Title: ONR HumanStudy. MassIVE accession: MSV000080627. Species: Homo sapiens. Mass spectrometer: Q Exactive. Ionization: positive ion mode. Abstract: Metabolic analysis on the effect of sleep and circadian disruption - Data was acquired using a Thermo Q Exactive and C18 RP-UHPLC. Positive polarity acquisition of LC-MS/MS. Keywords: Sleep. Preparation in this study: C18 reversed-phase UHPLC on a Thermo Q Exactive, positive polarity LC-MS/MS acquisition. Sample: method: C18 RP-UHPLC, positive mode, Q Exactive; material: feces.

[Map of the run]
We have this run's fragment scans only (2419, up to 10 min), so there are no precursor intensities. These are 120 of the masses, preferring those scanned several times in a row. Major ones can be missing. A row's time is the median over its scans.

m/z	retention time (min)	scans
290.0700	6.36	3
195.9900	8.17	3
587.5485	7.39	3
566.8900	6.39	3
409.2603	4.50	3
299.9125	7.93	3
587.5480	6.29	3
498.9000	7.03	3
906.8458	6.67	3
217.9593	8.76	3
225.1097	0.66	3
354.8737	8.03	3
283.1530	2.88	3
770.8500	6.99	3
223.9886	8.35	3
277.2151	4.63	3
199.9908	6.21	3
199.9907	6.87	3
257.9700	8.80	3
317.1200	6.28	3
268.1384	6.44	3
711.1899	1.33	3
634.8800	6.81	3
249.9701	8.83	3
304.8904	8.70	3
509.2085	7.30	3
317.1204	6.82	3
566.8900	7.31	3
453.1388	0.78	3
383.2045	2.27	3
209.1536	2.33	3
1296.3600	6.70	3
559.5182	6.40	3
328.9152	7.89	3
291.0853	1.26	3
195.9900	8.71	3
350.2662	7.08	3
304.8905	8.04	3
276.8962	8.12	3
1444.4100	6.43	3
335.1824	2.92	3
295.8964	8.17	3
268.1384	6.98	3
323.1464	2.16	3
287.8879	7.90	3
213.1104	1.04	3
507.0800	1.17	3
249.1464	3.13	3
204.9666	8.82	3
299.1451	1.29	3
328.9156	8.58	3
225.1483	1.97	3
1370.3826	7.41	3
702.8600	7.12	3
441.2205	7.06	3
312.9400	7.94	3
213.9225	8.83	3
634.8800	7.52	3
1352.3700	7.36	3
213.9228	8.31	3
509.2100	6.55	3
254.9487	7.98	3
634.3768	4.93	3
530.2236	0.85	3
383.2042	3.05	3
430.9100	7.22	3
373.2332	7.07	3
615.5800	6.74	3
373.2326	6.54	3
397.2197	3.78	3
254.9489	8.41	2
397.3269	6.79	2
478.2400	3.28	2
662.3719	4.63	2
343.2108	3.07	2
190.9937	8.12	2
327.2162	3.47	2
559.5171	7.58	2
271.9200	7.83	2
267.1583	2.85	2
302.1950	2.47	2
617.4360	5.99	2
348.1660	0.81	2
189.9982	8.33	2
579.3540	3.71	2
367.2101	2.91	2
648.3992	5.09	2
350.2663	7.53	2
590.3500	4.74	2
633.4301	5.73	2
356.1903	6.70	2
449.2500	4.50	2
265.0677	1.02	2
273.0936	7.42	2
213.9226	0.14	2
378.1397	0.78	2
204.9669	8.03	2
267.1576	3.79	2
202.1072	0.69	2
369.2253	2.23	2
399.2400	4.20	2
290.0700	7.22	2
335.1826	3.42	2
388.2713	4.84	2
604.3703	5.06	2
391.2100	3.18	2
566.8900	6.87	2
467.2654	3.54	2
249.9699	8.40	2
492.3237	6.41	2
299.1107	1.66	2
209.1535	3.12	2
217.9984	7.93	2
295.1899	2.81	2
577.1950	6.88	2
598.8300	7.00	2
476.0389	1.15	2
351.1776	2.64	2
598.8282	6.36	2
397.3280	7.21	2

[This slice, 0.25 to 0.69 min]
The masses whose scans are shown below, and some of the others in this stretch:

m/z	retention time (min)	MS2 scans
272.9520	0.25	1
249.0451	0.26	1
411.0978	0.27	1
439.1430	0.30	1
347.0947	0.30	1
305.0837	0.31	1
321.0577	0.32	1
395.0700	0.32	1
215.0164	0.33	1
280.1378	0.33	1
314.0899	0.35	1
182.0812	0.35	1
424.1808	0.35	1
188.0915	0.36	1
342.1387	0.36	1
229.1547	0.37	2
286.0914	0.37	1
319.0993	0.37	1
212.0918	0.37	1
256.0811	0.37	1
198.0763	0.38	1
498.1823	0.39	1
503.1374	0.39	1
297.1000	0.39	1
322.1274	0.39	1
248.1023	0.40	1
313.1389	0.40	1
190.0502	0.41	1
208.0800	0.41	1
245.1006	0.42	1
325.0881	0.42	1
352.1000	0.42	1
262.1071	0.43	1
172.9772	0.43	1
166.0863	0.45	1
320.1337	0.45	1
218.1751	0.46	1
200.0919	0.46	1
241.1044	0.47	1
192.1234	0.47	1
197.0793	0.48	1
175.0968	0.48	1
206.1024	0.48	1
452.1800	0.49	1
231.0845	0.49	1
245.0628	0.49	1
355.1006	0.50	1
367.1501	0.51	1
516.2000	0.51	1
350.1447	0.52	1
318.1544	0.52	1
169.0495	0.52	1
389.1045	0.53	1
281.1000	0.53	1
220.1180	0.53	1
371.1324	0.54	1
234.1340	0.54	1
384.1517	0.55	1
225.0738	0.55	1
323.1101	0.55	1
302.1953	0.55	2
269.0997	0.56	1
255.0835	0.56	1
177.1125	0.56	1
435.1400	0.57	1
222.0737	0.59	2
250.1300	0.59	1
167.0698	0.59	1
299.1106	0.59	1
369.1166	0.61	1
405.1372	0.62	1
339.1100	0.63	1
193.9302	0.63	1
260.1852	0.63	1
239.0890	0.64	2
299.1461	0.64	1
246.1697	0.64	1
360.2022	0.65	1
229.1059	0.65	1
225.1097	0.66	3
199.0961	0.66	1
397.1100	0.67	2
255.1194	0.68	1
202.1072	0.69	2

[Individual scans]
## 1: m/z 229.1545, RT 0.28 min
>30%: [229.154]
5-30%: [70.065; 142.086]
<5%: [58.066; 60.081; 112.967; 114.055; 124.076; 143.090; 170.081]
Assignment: Likely Tmap, CC(C(=O)N1CCCC1C(=O)[O-])[N+](C)(C)C (C11H21N2O3, [M]+). Confidence 0.71. Likely class: Carboxylic acids and derivatives.
Structure candidates for C11H20N2O3 [M]+, most likely first: Tmap, CC(C(=O)N1CCCC1C(=O)[O-])[N+](C)(C)C: 0.71; not listed: 0.29
Assigned peaks: 229.154 C11H21N2O3+ (precursor); 170.081 C8H12NO3+; 142.086 C7H12NO2+; 124.076 C7H10NO+; 114.055 C5H8NO2+; 70.065 C4H8N+ pyrrolinium (proline/pyrrolidine immonium); 60.081 C3H10N+ protonated trimethylamine; 58.066 C3H8N+

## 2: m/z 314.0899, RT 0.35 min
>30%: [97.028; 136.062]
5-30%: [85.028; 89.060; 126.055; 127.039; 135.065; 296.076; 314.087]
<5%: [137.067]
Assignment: [M+H]+ of C11H15N5O4S; a weak lead is 5'-Deoxy-5'-(methylsulfinyl)adenosine, C[S+]([O-])CC1OC(n2cnc3c(N)ncnc32)C(O)C1O or something close to it. Confidence 0.60. Likely class: 5'-deoxyribonucleosides.
Structure candidates for C11H15N5O4S [M+H]+, most likely first: 5'-Deoxy-5'-(methylsulfinyl)adenosine, C[S+]([O-])CC1OC(n2cnc3c(N)ncnc32)C(O)C1O: 0.15; not listed: 0.85
Assigned peaks: 136.062 C5H6N5+; 135.065 C5H11O4+; 127.039 C6H7O3+; 126.055 C6H8NO2+; 97.028 C5H5O2+; 89.060 C4H9O2+; 85.028 C4H5O2+

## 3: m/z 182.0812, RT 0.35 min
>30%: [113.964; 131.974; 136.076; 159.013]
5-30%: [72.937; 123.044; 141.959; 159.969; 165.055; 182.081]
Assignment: Best ion formula, uncertain: C9H12NO3+. Some main peaks are unassigned, so the spectrum may be mixed.

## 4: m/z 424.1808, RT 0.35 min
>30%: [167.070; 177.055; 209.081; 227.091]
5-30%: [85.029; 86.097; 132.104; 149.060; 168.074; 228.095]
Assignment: C17H30NO11+; most likely C17H26O11 as [M+NH4]+. No structure assigned. Confidence 0.97.
Structure candidates for C17H26O11 [M+NH4]+, most likely first: COc1cc(C(O)C(O)CO)cc(OC)c1OC1OC(CO)C(O)C(O)C1O: 0.15; COc1cc(C(O)C(CO)OC2OC(CO)C(O)C(O)C2O)cc(OC)c1O: 0.13; COc1cc(C(OC2OC(CO)C(O)C(O)C2O)C(O)CO)cc(OC)c1O: 0.12; COc1cc(C(O)C(O)COC2OC(CO)C(O)C(O)C2O)cc(OC)c1O: 0.03; not listed: 0.57
Assigned peaks: 227.091 C11H15O5+; 209.081 C11H13O4+; 177.055 C10H9O3+; 167.070 C9H11O3+; 149.060 C9H9O2+; 85.029 C4H5O2+

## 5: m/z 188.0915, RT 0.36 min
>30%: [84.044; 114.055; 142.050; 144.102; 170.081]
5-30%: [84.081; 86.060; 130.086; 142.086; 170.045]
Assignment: C8H14NO4+; most likely C8H13NO4 as [M+H]+. No structure assigned. Confidence 0.75.
Assigned peaks: 170.081 C8H12NO3+; 144.102 C7H14NO2+; 142.086 C7H12NO2+; 142.050 C6H8NO3+; 130.086 C6H12NO2+; 114.055 C5H8NO2+; 86.060 C4H8NO+; 84.081 C5H10N+; 84.044 C4H6NO+

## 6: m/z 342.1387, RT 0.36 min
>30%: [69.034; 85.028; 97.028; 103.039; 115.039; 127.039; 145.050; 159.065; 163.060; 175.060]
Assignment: C12H24NO10+; most likely C12H20O10 as [M+NH4]+. No structure assigned. Confidence 0.97.
Assigned peaks: 175.060 C7H11O5+; 163.060 C6H11O5+; 159.065 C7H11O4+; 145.050 C6H9O4+; 127.039 C6H7O3+; 115.039 C5H7O3+; 103.039 C4H7O3+; 97.028 C5H5O2+; 85.028 C4H5O2+; 69.034 C4H5O+

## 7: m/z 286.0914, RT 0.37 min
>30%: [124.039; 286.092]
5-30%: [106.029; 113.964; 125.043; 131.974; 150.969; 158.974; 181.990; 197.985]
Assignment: C12H16NO7+; most likely C12H15NO7 as [M+H]+. No structure assigned. Confidence 0.88.
Assigned peaks: 286.092 C12H16NO7+ (precursor); 124.039 C6H6NO2+; 106.029 C6H4NO+

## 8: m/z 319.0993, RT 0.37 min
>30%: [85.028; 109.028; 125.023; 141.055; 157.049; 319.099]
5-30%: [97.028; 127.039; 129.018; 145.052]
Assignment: Fragments with one fitting formula: 85.028 C4H5O2+.

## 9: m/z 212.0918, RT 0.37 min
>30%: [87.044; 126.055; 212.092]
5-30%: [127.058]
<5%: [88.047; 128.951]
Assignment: C10H14NO4+; most likely C10H13NO4 as [M+H]+. No structure assigned. Confidence 0.90.
Structure candidates for C10H13NO4 [M+H]+, most likely first: 4-(3-hydroxy-2-methyl-4-oxo-1-pyridinyl)butanoic acid, Cc1c(O)c(=O)ccn1CCCC(=O)O: 0.12; 4-[5-hydroxy-2-(hydroxymethyl)pyridin-1-ium-1-yl]butanoate, O=C([O-])CCC[n+]1cc(O)ccc1CO: 0.04; not listed: 0.84
Assigned peaks: 212.092 C10H14NO4+ (precursor); 126.055 C6H8NO2+; 87.044 C4H7O2+

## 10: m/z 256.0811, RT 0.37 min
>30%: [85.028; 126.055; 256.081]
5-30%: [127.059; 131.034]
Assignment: The ion is C11H14NO6+. Confidence 0.99. Likely class: Carboxylic acids and derivatives.
Structure candidates for C11H13NO6 [M+H]+, most likely first: Diroximel, COC(=O)C=CC(=O)OCCN1C(=O)CCC1=O: 0.36; 2-(3-hydroxy-2-methyl-4-oxo-1-pyridinyl)pentanedioic acid, Cc1c(O)c(=O)ccn1C(CCC(=O)O)C(=O)O: 0.20; not listed: 0.44
Assigned peaks: 256.081 C11H14NO6+ (precursor); 131.034 C5H7O4+; 126.055 C6H8NO2+; 85.028 C4H5O2+

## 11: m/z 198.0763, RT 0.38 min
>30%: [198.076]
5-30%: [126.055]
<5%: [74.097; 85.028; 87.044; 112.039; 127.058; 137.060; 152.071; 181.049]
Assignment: The ion is C9H12NO4+. Confidence 1.00.
Assigned peaks: 198.076 C9H12NO4+ (precursor); 181.049 C9H9O4+; 152.071 C8H10NO2+; 137.060 C8H9O2+; 126.055 C6H8NO2+; 112.039 C5H6NO2+; 87.044 C4H7O2+; 85.028 C4H5O2+

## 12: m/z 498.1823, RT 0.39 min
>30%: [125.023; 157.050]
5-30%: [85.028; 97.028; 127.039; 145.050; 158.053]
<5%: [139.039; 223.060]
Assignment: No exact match. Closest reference: Orcinol gentiobioside, Cc1cc(O)cc(OC2OC(COC3OC(CO)C(O)C(O)C3O)C(O)C(O)C2O)c1 ([M+NH4]+ 466.1919), shifted by +31.9898 (+O2). That gives C19H28O14 ([M+NH4]+). The scaffold is a hypothesis.
Assigned peaks: 223.060 C11H11O5+; 157.050 C7H9O4+; 145.050 C6H9O4+; 139.039 C7H7O3+; 127.039 C6H7O3+; 97.028 C5H5O2+; 85.028 C4H5O2+

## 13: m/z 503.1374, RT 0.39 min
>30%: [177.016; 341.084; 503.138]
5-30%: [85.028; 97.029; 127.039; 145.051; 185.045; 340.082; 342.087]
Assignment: Appears at about the same time as scan 12, and the two masses fit one molecule, C19H28O14, as [M+NH4]+ there and [M+Na]+ here. The ion is then C19H28NaO14+.
Structure candidates for C19H28O14 [M+Na]+, most likely first: COc1cc(O)cc(OC2OC(CO)C(O)C(O)C2O)c1OC1OC(CO)C(O)C(O)C1O (in silico): 0.11; COc1c(OC2OC(CO)C(O)C(O)C2O)ccc(OC2OC(CO)C(O)C(O)C2O)c1O (in silico): 0.04; COc1cc(OC2OC(CO)C(O)C(O)C2O)cc(O)c1OC1OC(CO)C(O)C(O)C1O (in silico): 0.04; not listed: 0.81
Assigned peaks: 503.138 C19H28NaO14+ (precursor); 341.084 C13H18NaO9+; 185.045 C8H9O5+; 177.016 C7H6NaO4+; 127.039 C6H7O3+; 97.029 C5H5O2+; 85.028 C4H5O2+

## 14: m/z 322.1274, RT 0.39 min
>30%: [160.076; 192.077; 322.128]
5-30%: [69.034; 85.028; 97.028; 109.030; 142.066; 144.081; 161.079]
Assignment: Best ion formula, uncertain: C16H20NO6+. This scan alone may not settle the call. Confidence 0.83.
Assigned peaks: 322.128 C16H20NO6+ (precursor); 192.077 C11H12O3+•; 160.076 C10H10NO+; 144.081 C10H10N+; 142.066 C10H8N+; 109.030 C6H5O2+; 97.028 C5H5O2+; 85.028 C4H5O2+; 69.034 C4H5O+

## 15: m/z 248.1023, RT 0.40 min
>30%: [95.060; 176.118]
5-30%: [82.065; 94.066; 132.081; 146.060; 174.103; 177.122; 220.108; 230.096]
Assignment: The ion is C12H14N3O3+. Confidence 0.98. Likely class: Carboxylic acids and derivatives.
Assigned peaks: 220.108 C11H14N3O2+; 176.118 C10H14N3+; 174.103 C10H12N3+; 146.060 C9H8NO+; 132.081 C9H10N+; 95.060 C5H7N2+; 94.066 C6H8N+; 82.065 C5H8N+

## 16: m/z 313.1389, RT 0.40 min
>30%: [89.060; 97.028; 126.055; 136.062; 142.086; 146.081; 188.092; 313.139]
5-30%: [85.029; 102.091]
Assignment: Best ion formula, uncertain: C14H21N2O6+. The call may need more than this one scan. Confidence 0.54.
Assigned peaks: 313.139 C14H21N2O6+ (precursor); 188.092 C8H14NO4+; 146.081 C6H12NO3+; 142.086 C7H12NO2+; 136.062 C7H8N2O+•; 126.055 C6H8NO2+; 102.091 C5H12NO+; 97.028 C5H5O2+; 89.060 C4H9O2+; 85.029 C4H5O2+

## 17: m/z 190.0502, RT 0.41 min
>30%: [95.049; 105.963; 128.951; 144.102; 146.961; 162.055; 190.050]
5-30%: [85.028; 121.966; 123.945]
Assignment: Reads as iron adduct ion (FeC4H14N4O+). Confidence 0.97.

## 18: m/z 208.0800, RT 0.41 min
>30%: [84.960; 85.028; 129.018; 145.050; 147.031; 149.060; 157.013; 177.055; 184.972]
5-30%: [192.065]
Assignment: Fragments with one fitting formula: 85.028 C4H5O2+.

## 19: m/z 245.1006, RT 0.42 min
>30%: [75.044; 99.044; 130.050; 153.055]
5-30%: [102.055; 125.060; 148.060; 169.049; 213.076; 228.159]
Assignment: Best ion formula, uncertain: C11H17O6+. Confidence 0.59.
Assigned peaks: 213.076 C10H13O5+; 169.049 C8H9O4+; 153.055 C8H9O3+; 125.060 C7H9O2+; 99.044 C5H7O2+; 75.044 C3H7O2+

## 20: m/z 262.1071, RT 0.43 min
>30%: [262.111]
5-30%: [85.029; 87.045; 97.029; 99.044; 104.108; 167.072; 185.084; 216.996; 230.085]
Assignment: Fragments with one fitting formula: 104.108 C5H14NO+, 97.029 C5H5O2+, 87.045 C4H7O2+, 85.029 C4H5O2+. Possible markers: 104.108 (choline).

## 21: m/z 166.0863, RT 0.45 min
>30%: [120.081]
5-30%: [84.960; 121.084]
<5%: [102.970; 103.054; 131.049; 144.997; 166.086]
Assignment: The ion is C9H12NO2+. Confidence 1.00. Likely class: Carboxylic acids and derivatives.
Assigned peaks: 166.086 C9H12NO2+ (precursor); 120.081 C8H10N+

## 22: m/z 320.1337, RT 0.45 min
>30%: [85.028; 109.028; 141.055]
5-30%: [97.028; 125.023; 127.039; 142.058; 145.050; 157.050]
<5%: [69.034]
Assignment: C13H22NO8+; most likely C13H18O8 as [M+NH4]+. No structure assigned. Confidence 1.00. Likely class: Organooxygen compounds.
Structure candidates for C13H18O8 [M+NH4]+, most likely first: Methoxybenzenediol + O-Hex, COc1cc(O)ccc1OC1OC(CO)C(O)C(O)C1O: 0.26; COc1cc(O)cc(OC2OC(CO)C(O)C(O)C2O)c1: 0.13; Tachioside, COc1cc(OC2OC(CO)C(O)C(O)C2O)ccc1O: 0.12; COc1ccc(O)c(OC2OC(CO)C(O)C(O)C2O)c1: 0.07; COc1c(O)cccc1OC1OC(CO)C(O)C(O)C1O: 0.06; not listed: 0.36
Assigned peaks: 157.050 C7H9O4+; 145.050 C6H9O4+; 141.055 C7H9O3+; 127.039 C6H7O3+; 125.023 C6H5O3+; 109.028 C6H5O2+; 97.028 C5H5O2+; 85.028 C4H5O2+; 69.034 C4H5O+

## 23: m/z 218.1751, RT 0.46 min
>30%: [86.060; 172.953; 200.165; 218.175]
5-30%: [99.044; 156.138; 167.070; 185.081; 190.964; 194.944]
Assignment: C11H24NO3+; most likely C11H23NO3 as [M+H]+. No structure assigned. Some main peaks are unassigned, so the spectrum may be mixed.

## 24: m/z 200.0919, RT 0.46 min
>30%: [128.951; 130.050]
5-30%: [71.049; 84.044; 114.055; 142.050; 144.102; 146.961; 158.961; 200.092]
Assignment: The ion is C9H14NO4+. Confidence 0.99. Likely class: Carboxylic acids and derivatives.
Structure candidates for C9H13NO4 [M+H]+, most likely first: 5-oxo-1-(3-oxobutyl)pyrrolidine-2-carboxylic acid, CC(=O)CCN1C(=O)CCC1C(=O)O: 0.24; 1-butanoyl-5-oxopyrrolidine-2-carboxylic acid, CCCC(=O)N1C(=O)CCC1C(=O)O: 0.04; O=C1CCC(C(=O)OCC=CCO)N1 (in silico): 0.03; not listed: 0.69
Assigned peaks: 200.092 C9H14NO4+ (precursor); 144.102 C7H14NO2+; 142.050 C6H8NO3+; 130.050 C5H8NO3+; 114.055 C5H8NO2+; 84.044 C4H6NO+; 71.049 C4H7O+

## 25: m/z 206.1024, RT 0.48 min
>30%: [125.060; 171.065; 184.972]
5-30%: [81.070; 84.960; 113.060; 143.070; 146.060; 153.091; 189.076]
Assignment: C8H16NO5+; most likely C8H12O5 as [M+NH4]+. No structure assigned. Confidence 0.94.
Assigned peaks: 189.076 C8H13O5+; 171.065 C8H11O4+; 143.070 C7H11O3+; 125.060 C7H9O2+; 113.060 C6H9O2+; 81.070 C6H9+

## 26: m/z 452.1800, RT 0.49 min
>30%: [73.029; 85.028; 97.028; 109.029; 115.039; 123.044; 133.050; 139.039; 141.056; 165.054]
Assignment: Best ion formula, uncertain: C18H30NO12+. Confidence 0.87.
Assigned peaks: 165.054 C9H9O3+; 139.039 C7H7O3+; 133.050 C5H9O4+; 123.044 C7H7O2+; 115.039 C5H7O3+; 109.029 C6H5O2+; 97.028 C5H5O2+; 85.028 C4H5O2+; 73.029 C3H5O2+

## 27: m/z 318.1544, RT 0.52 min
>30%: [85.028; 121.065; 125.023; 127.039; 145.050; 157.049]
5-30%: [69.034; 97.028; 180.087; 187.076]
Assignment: C14H24NO7+; most likely C14H20O7 as [M+NH4]+. No structure assigned. Confidence 0.99.
Structure candidates for C14H20O7 [M+NH4]+, most likely first: Salidroside, OCC1OC(OCCc2ccc(O)cc2)C(O)C(O)C1O: 0.33; OCCc1ccc(OC2OC(CO)C(O)C(O)C2O)cc1: 0.15; not listed: 0.52
Assigned peaks: 187.076 C12H11O2+; 180.087 C6H14NO5+; 157.049 C7H9O4+; 145.050 C6H9O4+; 127.039 C6H7O3+; 125.023 C6H5O3+; 121.065 C8H9O+; 97.028 C5H5O2+; 85.028 C4H5O2+; 69.034 C4H5O+

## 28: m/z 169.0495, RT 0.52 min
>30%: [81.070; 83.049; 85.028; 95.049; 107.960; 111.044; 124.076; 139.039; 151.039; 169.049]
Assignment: The ion is C8H9O4+. Confidence 1.00.
Assigned peaks: 169.049 C8H9O4+ (precursor); 151.039 C8H7O3+; 139.039 C7H7O3+; 111.044 C6H7O2+; 95.049 C6H7O+; 85.028 C4H5O2+; 83.049 C5H7O+; 81.070 C6H9+

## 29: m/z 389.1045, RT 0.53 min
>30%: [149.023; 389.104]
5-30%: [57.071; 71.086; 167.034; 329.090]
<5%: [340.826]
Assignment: C14H22NaO11+; most likely C14H22O11 as [M+Na]+. No structure assigned. Confidence 0.92. Likely class: Organooxygen compounds. This ion alone may not settle the call.
Assigned peaks: 389.104 C14H22NaO11+ (precursor); 167.034 C8H7O4+; 149.023 C8H5O3+; 71.086 C5H11+; 57.071 C4H9+

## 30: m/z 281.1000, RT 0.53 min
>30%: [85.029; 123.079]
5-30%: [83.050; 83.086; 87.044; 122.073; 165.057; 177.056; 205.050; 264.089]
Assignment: Fragments with one fitting formula: 87.044 C4H7O2+, 85.029 C4H5O2+, 83.086 C6H11+, 83.050 C5H7O+.

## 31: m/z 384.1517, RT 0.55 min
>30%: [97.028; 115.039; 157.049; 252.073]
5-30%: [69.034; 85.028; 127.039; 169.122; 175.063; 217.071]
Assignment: Elutes with scan 29, and the two masses fit one molecule, C14H22O11, as [M+Na]+ there and [M+NH4]+ here. So this ion is probably C14H26NO11+.
Assigned peaks: 252.073 C8H14NO8+; 217.071 C9H13O6+; 169.122 C10H17O2+; 157.049 C7H9O4+; 127.039 C6H7O3+; 115.039 C5H7O3+; 97.028 C5H5O2+; 85.028 C4H5O2+; 69.034 C4H5O+

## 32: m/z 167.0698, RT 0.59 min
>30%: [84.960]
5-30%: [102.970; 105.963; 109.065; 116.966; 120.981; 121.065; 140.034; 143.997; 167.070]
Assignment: The ion is C9H11O3+. Possibly formed in the source. Some main peaks are unassigned, so the spectrum may be mixed.

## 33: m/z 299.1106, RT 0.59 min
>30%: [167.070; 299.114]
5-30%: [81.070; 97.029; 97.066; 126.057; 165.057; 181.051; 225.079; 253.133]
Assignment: Best ion formula, uncertain: C12H20NaO7+. The call may need more than this one scan. Confidence 0.68.
Structure candidates for C12H20O7 [M+Na]+, most likely first: Triethyl citrate, CCOC(=O)CC(O)(CC(=O)OCC)C(=O)OCC: 0.31; not listed: 0.69
Assigned peaks: 167.070 C9H11O3+; 97.066 C6H9O+; 97.029 C5H5O2+; 81.070 C6H9+

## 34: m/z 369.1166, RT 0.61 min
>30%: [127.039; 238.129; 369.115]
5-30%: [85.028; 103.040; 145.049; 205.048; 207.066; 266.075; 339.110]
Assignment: C15H22NaO9+; most likely C15H22O9 as [M+Na]+. No structure assigned. This scan alone may not settle the call. Confidence 0.77.
Assigned peaks: 369.115 C15H22NaO9+ (precursor); 266.075 C11H15NaO6+•; 207.066 C11H11O4+; 205.048 C9H10NaO4+; 145.049 C6H9O4+; 127.039 C6H7O3+; 103.040 C4H7O3+; 85.028 C4H5O2+

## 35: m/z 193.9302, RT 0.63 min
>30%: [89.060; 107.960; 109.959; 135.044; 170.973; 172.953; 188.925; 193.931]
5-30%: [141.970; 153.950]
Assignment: Reads as inorganic or metal-containing ion. Confidence 0.80.

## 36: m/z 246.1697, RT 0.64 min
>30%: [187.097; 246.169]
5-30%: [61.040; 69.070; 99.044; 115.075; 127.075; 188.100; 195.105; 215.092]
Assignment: The ion is C12H24NO4+. Confidence 0.92.
Assigned peaks: 246.169 C12H24NO4+ (precursor); 187.097 C9H15O4+; 127.075 C7H11O2+; 115.075 C6H11O2+; 99.044 C5H7O2+; 69.070 C5H9+

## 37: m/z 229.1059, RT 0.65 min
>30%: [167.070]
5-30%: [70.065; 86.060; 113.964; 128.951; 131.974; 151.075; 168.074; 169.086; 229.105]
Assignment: [M+H]+ of C11H16O5; a weak lead is chlamydospordiol, COc1cc(=O)oc(C(C)C(C)O)c1CO or something close to it. Confidence 0.58.
Structure candidates for C11H16O5 [M+H]+, most likely first: chlamydospordiol, COc1cc(=O)oc(C(C)C(C)O)c1CO: 0.43; not listed: 0.57
Assigned peaks: 229.105 C11H17O5+ (precursor); 169.086 C9H13O3+; 167.070 C9H11O3+; 151.075 C9H11O2+

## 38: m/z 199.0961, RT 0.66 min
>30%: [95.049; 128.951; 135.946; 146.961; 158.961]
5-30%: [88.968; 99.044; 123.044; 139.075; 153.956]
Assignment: The ion is C10H15O4+. This scan alone may not settle the call. Some main peaks are unassigned, so the spectrum may be mixed.

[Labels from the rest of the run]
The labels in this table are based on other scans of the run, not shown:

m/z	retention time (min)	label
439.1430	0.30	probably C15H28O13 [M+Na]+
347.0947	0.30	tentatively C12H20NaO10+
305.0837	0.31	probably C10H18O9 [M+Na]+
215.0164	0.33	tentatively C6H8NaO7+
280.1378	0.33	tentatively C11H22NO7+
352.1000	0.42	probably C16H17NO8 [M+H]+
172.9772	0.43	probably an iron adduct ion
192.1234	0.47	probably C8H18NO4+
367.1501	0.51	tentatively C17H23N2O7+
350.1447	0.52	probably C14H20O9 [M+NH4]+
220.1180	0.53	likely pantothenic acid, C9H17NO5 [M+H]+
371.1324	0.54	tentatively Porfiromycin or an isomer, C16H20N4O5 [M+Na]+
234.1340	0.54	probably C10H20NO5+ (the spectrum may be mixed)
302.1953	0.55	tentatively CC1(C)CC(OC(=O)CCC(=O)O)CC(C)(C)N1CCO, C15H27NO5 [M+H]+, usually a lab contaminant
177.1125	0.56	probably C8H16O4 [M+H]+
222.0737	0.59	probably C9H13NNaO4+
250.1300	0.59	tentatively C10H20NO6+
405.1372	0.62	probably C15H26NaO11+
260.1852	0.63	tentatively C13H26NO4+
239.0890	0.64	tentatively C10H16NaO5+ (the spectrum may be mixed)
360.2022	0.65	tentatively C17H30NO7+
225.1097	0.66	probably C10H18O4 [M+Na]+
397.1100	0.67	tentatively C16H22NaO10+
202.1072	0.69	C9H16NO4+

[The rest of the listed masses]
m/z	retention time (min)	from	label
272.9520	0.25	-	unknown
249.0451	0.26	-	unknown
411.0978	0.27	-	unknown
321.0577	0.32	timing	probably [M+K]+ of the molecule that gives 305.0837 (C10H18O9)
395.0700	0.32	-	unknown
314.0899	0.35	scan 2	tentatively 5'-Deoxy-5'-(methylsulfinyl)adenosine or an isomer, C11H15N5O4S [M+H]+
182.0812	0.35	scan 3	tentatively C9H12NO3+ (the spectrum may be mixed)
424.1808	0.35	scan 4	probably C17H26O11 [M+NH4]+
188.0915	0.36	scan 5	probably C8H13NO4 [M+H]+
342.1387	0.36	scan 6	probably C12H20O10 [M+NH4]+
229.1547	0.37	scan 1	likely Tmap, C11H21N2O3 [M]+
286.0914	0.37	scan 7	probably C12H15NO7 [M+H]+
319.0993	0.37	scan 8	unknown
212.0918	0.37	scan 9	probably C10H13NO4 [M+H]+
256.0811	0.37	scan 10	C11H14NO6+
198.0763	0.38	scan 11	C9H12NO4+
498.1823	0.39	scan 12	probably C19H28O14 [M+NH4]+
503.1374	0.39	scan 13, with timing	probably [M+Na]+ of the molecule that gives 498.1823 (C19H28O14)
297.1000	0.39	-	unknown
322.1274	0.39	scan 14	tentatively C16H20NO6+
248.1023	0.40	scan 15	C12H14N3O3+
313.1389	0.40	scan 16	tentatively C14H21N2O6+
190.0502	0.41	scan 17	probably an iron adduct ion
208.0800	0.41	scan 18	unknown
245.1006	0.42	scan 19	tentatively C11H17O6+
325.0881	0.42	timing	probably [M+Na]+ of the molecule that gives 320.1337 (C13H18O8)
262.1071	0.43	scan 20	unknown
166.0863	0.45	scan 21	C9H12NO2+
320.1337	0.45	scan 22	probably C13H18O8 [M+NH4]+
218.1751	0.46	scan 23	probably C11H23NO3 [M+H]+ (the spectrum may be mixed)
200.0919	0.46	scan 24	C9H14NO4+
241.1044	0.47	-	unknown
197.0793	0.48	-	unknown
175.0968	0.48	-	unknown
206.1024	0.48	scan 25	probably C8H12O5 [M+NH4]+
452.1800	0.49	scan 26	tentatively C18H30NO12+
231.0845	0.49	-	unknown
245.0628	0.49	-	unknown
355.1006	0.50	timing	probably [M+Na]+ of the molecule that gives 350.1447 (C14H20O9)
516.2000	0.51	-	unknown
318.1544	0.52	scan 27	probably C14H20O7 [M+NH4]+
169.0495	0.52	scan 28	C8H9O4+
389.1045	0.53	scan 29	probably C14H22O11 [M+Na]+
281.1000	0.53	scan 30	unknown
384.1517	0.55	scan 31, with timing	probably [M+NH4]+ of the molecule that gives 389.1045 (C14H22O11)
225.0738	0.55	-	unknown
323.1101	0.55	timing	probably [M+Na]+ of the molecule that gives 318.1544 (C14H20O7)
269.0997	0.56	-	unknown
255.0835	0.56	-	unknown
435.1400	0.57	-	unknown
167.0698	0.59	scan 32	probably C9H11O3+ (the spectrum may be mixed)
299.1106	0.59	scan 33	tentatively C12H20NaO7+
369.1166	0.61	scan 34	probably C15H22O9 [M+Na]+
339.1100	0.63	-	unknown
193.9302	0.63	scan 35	probably an inorganic or metal-containing ion
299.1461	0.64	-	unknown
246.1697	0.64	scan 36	C12H24NO4+
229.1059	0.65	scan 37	tentatively chlamydospordiol or an isomer, C11H16O5 [M+H]+
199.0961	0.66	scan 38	probably C10H15O4+ (the spectrum may be mixed)
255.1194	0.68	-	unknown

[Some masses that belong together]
- At 0.31 min, 2 masses probably come from one molecule, C10H18O9: 305.0837 [M+Na]+ and 321.0577 [M+K]+.
- At 0.39 min, 2 masses probably come from one molecule, C19H28O14: 498.1823 [M+NH4]+ and 503.1374 [M+Na]+.
- At 0.45 min, 2 masses probably come from one molecule, C13H18O8: 320.1337 [M+NH4]+ and 325.0881 [M+Na]+.
- At 0.52 min, 2 masses probably come from one molecule, C14H20O9: 350.1447 [M+NH4]+ and 355.1006 [M+Na]+.
- At 0.52 min, 2 masses probably come from one molecule, C14H20O7: 318.1544 [M+NH4]+ and 323.1101 [M+Na]+.
- At 0.53 min, 2 masses probably come from one molecule, C14H22O11: 389.1045 [M+Na]+ and 384.1517 [M+NH4]+.